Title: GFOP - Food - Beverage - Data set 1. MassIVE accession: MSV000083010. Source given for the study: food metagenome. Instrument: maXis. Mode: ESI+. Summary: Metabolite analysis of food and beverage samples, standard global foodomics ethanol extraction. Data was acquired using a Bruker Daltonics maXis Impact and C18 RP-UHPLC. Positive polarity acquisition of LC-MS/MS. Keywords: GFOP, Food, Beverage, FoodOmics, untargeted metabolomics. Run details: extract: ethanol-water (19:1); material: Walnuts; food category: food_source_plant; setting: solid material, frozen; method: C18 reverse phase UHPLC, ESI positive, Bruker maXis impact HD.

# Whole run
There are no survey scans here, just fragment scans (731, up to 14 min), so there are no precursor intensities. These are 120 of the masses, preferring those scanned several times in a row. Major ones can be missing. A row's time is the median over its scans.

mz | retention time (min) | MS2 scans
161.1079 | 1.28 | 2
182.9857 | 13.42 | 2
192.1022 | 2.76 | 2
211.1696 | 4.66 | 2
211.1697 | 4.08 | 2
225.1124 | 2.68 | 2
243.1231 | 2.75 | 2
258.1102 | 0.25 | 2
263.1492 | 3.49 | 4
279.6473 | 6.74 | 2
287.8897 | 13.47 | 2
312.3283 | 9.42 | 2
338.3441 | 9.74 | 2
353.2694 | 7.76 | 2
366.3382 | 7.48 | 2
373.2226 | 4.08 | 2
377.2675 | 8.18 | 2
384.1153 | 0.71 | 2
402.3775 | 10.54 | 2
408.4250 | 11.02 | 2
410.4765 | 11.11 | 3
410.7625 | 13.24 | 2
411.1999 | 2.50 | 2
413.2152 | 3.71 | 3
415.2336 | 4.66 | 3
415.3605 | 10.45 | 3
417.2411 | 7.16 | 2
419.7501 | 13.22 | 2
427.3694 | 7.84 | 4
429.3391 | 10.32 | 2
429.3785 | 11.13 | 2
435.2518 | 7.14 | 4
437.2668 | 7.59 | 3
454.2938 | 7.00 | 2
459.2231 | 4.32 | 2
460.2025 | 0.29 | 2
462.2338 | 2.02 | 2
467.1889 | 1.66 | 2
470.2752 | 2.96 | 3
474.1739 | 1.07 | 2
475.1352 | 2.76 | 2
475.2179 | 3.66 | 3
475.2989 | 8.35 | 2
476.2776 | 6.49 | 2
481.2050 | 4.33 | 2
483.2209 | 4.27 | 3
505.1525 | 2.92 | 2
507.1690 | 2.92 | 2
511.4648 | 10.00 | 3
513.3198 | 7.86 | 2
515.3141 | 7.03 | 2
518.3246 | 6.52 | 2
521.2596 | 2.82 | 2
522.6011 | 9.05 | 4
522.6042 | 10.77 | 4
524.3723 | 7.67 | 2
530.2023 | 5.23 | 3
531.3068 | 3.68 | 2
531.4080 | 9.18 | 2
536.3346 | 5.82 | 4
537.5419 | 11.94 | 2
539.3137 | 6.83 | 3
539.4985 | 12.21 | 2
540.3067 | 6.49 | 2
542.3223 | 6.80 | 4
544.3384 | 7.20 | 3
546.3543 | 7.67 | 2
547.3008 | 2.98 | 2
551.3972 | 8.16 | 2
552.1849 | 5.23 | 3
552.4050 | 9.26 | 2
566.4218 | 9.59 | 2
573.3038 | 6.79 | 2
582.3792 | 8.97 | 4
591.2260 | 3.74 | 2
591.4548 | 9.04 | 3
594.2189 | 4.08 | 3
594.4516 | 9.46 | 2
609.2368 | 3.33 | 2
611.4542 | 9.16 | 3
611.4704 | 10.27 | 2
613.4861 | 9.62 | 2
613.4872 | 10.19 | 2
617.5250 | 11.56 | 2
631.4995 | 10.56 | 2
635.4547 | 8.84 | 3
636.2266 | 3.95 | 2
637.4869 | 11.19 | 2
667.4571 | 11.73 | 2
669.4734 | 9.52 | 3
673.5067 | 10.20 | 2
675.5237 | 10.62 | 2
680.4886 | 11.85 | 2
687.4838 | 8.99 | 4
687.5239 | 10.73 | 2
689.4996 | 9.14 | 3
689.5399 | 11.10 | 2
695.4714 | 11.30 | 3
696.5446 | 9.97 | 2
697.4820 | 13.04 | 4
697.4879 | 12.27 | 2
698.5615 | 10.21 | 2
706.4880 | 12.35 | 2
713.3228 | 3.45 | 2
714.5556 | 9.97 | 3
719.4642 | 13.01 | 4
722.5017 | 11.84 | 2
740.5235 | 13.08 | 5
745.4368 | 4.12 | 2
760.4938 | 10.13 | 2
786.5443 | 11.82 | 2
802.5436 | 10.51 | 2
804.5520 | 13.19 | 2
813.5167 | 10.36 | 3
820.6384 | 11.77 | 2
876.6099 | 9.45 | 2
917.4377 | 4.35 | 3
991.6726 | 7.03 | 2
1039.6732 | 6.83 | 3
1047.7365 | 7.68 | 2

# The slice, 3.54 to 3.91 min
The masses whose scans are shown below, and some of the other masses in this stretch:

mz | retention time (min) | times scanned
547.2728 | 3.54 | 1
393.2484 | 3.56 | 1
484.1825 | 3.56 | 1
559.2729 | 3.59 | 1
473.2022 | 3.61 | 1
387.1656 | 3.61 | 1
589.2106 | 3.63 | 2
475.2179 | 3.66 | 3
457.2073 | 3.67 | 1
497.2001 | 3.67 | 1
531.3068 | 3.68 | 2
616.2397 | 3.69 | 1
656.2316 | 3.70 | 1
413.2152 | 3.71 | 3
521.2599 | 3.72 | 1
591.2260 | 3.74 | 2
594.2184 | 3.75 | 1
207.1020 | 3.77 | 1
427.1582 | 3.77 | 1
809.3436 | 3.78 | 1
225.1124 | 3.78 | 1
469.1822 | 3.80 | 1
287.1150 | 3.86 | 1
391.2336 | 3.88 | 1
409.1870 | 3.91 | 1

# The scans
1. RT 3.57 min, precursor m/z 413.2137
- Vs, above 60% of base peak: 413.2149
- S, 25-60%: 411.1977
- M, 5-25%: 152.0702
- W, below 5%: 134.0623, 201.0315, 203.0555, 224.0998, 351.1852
Tentative composition C17H35NO8P+. The selected precursor is its M+1 isotope peak.

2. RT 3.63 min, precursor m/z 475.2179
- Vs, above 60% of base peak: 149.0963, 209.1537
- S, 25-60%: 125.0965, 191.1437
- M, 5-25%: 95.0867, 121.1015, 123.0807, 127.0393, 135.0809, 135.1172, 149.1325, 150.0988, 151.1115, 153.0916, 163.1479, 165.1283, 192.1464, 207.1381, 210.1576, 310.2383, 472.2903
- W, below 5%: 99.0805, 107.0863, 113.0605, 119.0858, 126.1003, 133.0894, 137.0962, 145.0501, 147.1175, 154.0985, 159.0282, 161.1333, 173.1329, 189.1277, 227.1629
C22H35O11+; most likely C22H34O11 as [M+H]+. No structure assigned. Confidence 0.80.
Fragment ions: 209.1537 C13H21O2+; 207.1381 C13H19O2+; 191.1437 C13H19O+; 189.1277 C13H17O+; 173.1329 C13H17+; 165.1283 C11H17O+; 163.1479 C12H19+; 153.0916 C9H13O2+; 151.1115 C10H15O+; 149.1325 C11H17+; 149.0963 C10H13O+; 135.1172 C10H15+; 135.0809 C9H11O+; 127.0393 C6H7O3+; 125.0965 C8H13O+; 123.0807 C8H11O+; 121.1015 C9H13+; 107.0863 C8H11+; 95.0867 C7H11+

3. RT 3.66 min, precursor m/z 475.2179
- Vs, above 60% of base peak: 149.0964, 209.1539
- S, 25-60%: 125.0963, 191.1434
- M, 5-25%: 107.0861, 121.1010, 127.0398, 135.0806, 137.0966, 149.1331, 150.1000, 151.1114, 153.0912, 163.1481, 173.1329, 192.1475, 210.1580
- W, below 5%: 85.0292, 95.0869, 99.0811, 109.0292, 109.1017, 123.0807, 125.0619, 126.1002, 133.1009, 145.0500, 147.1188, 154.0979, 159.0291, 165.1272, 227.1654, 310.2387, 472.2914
C22H35O11+; most likely C22H34O11 as [M+H]+. No structure assigned. Confidence 0.81.
Fragment ions: 209.1539 C13H21O2+; 191.1434 C13H19O+; 173.1329 C13H17+; 163.1481 C12H19+; 153.0912 C9H13O2+; 151.1114 C10H15O+; 149.1331 C11H17+; 149.0964 C10H13O+; 137.0966 C9H13O+; 135.0806 C9H11O+; 127.0398 C6H7O3+; 125.0963 C8H13O+; 121.1010 C9H13+; 107.0861 C8H11+; 99.0811 C6H11O+

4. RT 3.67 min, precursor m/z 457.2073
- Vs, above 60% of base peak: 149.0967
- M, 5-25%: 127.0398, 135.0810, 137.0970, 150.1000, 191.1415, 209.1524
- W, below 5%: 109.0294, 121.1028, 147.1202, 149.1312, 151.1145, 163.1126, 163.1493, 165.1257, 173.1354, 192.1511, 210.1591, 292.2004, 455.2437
Appears at about the same time as scan 2, and together they fit one molecule, C22H34O11, as [M+H]+ there and [M+H-H2O]+ here. The ion is then C22H33O10+.
Fragment ions: 149.0967 C10H13O+; 137.0970 C9H13O+; 135.0810 C9H11O+; 127.0398 C6H7O3+

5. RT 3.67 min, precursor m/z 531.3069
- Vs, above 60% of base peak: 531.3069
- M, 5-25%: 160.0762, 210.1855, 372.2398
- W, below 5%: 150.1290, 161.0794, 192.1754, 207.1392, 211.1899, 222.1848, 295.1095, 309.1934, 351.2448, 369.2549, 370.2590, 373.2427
Mass differences fit C6H10O5 to 369.2549. By mass alone: 150.1290 C10H16N+.

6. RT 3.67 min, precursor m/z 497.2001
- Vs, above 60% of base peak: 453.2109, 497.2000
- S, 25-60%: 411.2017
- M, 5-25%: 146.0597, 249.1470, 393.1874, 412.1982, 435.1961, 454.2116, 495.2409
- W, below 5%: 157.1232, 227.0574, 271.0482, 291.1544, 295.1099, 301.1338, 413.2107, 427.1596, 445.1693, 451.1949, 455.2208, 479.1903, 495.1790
Comes out with scan 2, and together they fit one molecule, C22H34O11, as [M+H]+ there and [M+Na]+ here. That would make the ion C22H34NaO11+.
Fragment ions: 497.2000 C22H34NaO11+ (precursor); 479.1903 C22H32NaO10+ (H2O lost); 453.2109 C21H34NaO9+ (CO2 lost); 451.1949 C21H32NaO9+ (CH2O2 lost); 445.1693 C18H30NaO11+ (C4H4 lost); 249.1470 C13H22NaO3+

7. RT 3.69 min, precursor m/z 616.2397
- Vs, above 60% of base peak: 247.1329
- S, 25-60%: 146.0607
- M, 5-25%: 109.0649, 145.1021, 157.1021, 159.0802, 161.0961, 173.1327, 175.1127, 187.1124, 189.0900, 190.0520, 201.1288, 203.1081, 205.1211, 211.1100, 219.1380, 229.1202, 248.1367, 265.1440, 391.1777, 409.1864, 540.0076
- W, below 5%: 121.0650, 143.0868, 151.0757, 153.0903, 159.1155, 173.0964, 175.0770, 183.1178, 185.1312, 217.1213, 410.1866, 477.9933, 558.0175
By mass alone: 173.1327 C13H17+, 157.1021 C12H13+, 145.1021 C11H13+.

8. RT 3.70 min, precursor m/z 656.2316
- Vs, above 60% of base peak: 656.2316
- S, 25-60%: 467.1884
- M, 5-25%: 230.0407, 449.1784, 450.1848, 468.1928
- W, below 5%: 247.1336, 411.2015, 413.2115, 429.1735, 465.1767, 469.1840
Formula candidates: C31H39NNaO13+, score 0.28.

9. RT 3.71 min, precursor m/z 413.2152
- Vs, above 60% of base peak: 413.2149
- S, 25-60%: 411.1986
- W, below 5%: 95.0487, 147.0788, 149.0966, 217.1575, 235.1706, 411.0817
By mass alone: 149.0966 C10H13O+. Formula candidates: C19H34NaO8+, score 0.43.

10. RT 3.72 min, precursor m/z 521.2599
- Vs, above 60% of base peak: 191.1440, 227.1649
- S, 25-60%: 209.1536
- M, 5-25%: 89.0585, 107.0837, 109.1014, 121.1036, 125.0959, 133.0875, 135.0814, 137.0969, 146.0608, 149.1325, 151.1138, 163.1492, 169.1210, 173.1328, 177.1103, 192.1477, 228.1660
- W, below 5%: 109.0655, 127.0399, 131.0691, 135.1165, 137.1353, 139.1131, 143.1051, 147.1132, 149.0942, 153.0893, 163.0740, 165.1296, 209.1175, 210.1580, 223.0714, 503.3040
C24H41O12+; most likely C24H40O12 as [M+H]+. No structure assigned. Confidence 0.76.
Candidates for C24H40O12 [M+H]+, with the chance of each: CC1=CC(=O)CC(C)(C)C1(O)CCC(C)OC1OC(COC2OC(CO)C(O)C2O)C(O)C(O)C1O: 0.16; CC(C=CC1(O)C(C)CC(=O)CC1(C)C)OC1OC(CO)C(O)C(O)C1OC1OCC(O)(CO)C1O: 0.07; 7,8-Dihydrovomifoliol 9-[apiosyl-(1->6)-glucoside], CC1=CC(=O)CC(C)(C)C1(O)CCC(C)OC1OC(COC2OCC(O)(CO)C2O)C(O)C(O)C1O: 0.06; CC(C=CC12OC1(C)CC(O)CC2(C)C)OC1OC(CO)C(O)C(O)C1OC1OCC(O)(CO)C1O: 0.05; something else: 0.66
Fragment ions: 227.1649 C13H23O3+; 209.1536 C13H21O2+; 191.1440 C13H19O+; 173.1328 C13H17+; 163.1492 C12H19+; 149.1325 C11H17+; 137.0969 C9H13O+; 135.0814 C9H11O+; 125.0959 C8H13O+; 109.1014 C8H13+

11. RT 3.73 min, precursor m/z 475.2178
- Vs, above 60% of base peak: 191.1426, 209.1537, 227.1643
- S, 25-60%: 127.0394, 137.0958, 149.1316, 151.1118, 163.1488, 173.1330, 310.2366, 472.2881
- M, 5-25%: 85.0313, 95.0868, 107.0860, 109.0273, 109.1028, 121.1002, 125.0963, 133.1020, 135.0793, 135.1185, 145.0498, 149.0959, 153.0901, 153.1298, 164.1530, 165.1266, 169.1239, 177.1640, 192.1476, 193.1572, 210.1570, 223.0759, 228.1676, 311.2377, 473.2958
C22H35O11+; most likely C22H34O11 as [M+H]+. No structure assigned. Confidence 0.92.
Fragment ions: 227.1643 C13H23O3+; 223.0759 C15H11O2+; 209.1537 C13H21O2+; 177.1640 C13H21+; 173.1330 C13H17+; 169.1239 C10H17O2+; 163.1488 C12H19+; 151.1118 C10H15O+; 149.0959 C10H13O+; 145.0498 C6H9O4+; 137.0958 C9H13O+; 133.1020 C10H13+; 127.0394 C6H7O3+; 125.0963 C8H13O+; 107.0860 C8H11+; 95.0868 C7H11+

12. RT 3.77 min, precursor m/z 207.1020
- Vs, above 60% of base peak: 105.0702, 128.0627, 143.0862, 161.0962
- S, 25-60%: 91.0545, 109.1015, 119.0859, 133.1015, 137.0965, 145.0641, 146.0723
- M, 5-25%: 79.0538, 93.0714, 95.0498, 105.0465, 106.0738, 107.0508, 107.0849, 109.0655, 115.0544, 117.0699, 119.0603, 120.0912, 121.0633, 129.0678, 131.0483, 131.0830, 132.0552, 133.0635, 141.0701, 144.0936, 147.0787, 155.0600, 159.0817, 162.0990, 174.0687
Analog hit: acremine A | CC(C)(O)C=CC1=CC(=O)C(C)(O)CC1O | [M+H-H2O]+ | delta -2.0157 | -H2. (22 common, 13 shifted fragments) That gives C12H15O3+. Treat the relationship as a lead only.
Fragment ions: 161.0962 C11H13O+ (CH2O2 lost); 146.0723 C10H10O+•; 143.0862 C11H11+ (CH2O2 + H2O lost); 141.0701 C11H9+; 133.1015 C10H13+ (C2H2O3 lost); 128.0627 C10H8+•; 119.0859 C9H11+ (C3H4O3 lost); 117.0699 C9H9+ (C3H6O3 lost); 115.0544 C9H7+ (C3H8O3 lost); 109.0655 C7H9O+ (C5H6O2 lost); 105.0702 C8H9+; 95.0498 C6H7O+; 91.0545 C7H7+; 79.0538 C6H7+

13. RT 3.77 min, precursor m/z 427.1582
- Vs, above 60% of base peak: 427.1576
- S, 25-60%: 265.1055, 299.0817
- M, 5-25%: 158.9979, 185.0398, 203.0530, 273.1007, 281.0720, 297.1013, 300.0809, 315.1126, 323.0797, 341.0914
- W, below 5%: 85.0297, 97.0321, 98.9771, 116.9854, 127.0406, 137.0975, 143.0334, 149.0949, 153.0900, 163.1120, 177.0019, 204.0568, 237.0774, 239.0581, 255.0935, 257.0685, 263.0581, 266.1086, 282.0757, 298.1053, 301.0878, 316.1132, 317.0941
C18H28NaO10+; most likely C18H28O10 as [M+Na]+. No structure assigned.

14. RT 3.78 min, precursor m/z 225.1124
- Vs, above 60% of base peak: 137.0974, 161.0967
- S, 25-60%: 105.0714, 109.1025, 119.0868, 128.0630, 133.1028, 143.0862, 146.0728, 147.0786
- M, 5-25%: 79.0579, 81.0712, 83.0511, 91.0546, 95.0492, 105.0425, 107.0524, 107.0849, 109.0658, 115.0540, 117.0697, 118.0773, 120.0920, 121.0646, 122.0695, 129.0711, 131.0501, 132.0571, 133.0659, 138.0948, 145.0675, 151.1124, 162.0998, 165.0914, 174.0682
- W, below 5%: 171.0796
Ion formula C12H17O4+; adduct and structure open. Confidence 1.00.
Fragment ions: 174.0682 C11H10O2+•; 165.0914 C10H13O2+ (C2H4O2 lost); 161.0967 C11H13O+ (CH2O2 + H2O lost); 151.1124 C10H15O+ (C2H2O3 lost); 146.0728 C10H10O+•; 143.0862 C11H11+; 137.0974 C9H13O+ (C3H4O3 lost); 133.0659 C9H9O+ (C3H8O3 lost); 131.0501 C9H7O+; 129.0711 C10H9+; 128.0630 C10H8+•; 121.0646 C8H9O+; 119.0868 C9H11+; 117.0697 C9H9+; 115.0540 C9H7+; 109.1025 C8H13+; 109.0658 C7H9O+; 95.0492 C6H7O+; 91.0546 C7H7+; 81.0712 C6H9+

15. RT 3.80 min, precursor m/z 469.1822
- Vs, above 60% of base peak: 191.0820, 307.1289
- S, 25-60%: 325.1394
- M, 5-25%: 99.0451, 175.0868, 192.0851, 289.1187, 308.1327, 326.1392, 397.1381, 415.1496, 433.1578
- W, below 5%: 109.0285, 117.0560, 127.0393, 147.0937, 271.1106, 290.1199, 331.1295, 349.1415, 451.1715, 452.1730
Tentative composition C21H29N2O10+. Confidence 0.85.
Fragment ions: 451.1715 C21H27N2O9+ (H2O lost); 326.1392 C19H20NO4+; 325.1394 C15H21N2O6+; 307.1289 C15H19N2O5+; 289.1187 C15H17N2O4+; 191.0820 C10H11N2O2+; 175.0868 C10H11N2O+; 99.0451 C5H7O2+

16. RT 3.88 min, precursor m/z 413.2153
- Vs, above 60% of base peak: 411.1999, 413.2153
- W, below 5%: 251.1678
Ion formula C19H34NaO8+; adduct and structure open. This ion alone may not settle the call.

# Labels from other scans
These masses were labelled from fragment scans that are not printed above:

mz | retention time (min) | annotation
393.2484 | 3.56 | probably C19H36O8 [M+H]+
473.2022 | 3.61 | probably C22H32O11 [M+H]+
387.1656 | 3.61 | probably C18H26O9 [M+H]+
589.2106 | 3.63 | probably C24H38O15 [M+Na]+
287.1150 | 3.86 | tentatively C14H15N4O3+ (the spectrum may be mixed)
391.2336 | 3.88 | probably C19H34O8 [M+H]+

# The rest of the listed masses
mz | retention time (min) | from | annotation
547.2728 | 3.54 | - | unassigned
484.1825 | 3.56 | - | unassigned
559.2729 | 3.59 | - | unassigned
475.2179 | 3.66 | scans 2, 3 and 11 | probably C22H34O11 [M+H]+
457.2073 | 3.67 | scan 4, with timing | probably [M+H-H2O]+ of the molecule that gives 475.2179 (C22H34O11)
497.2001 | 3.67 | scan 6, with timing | probably [M+Na]+ of the molecule that gives 475.2179 (C22H34O11)
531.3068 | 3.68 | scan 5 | unassigned
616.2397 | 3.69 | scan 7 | unassigned
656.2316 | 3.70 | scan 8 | unassigned
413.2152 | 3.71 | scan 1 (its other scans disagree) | perhaps an isotope peak of C17H35NO8P+
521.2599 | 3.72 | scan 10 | probably C24H40O12 [M+H]+
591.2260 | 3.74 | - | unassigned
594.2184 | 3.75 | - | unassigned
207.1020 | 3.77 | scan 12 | C12H15O3+
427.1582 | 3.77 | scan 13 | probably C18H28O10 [M+Na]+
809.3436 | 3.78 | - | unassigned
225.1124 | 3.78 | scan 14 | C12H17O4+
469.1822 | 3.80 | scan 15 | tentatively C21H29N2O10+
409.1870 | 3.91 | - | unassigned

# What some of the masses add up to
- At 3.66 min, 3 masses probably come from one molecule, C22H34O11: 475.2179 [M+H]+, 497.2001 [M+Na]+ and 457.2073 [M+H-H2O]+.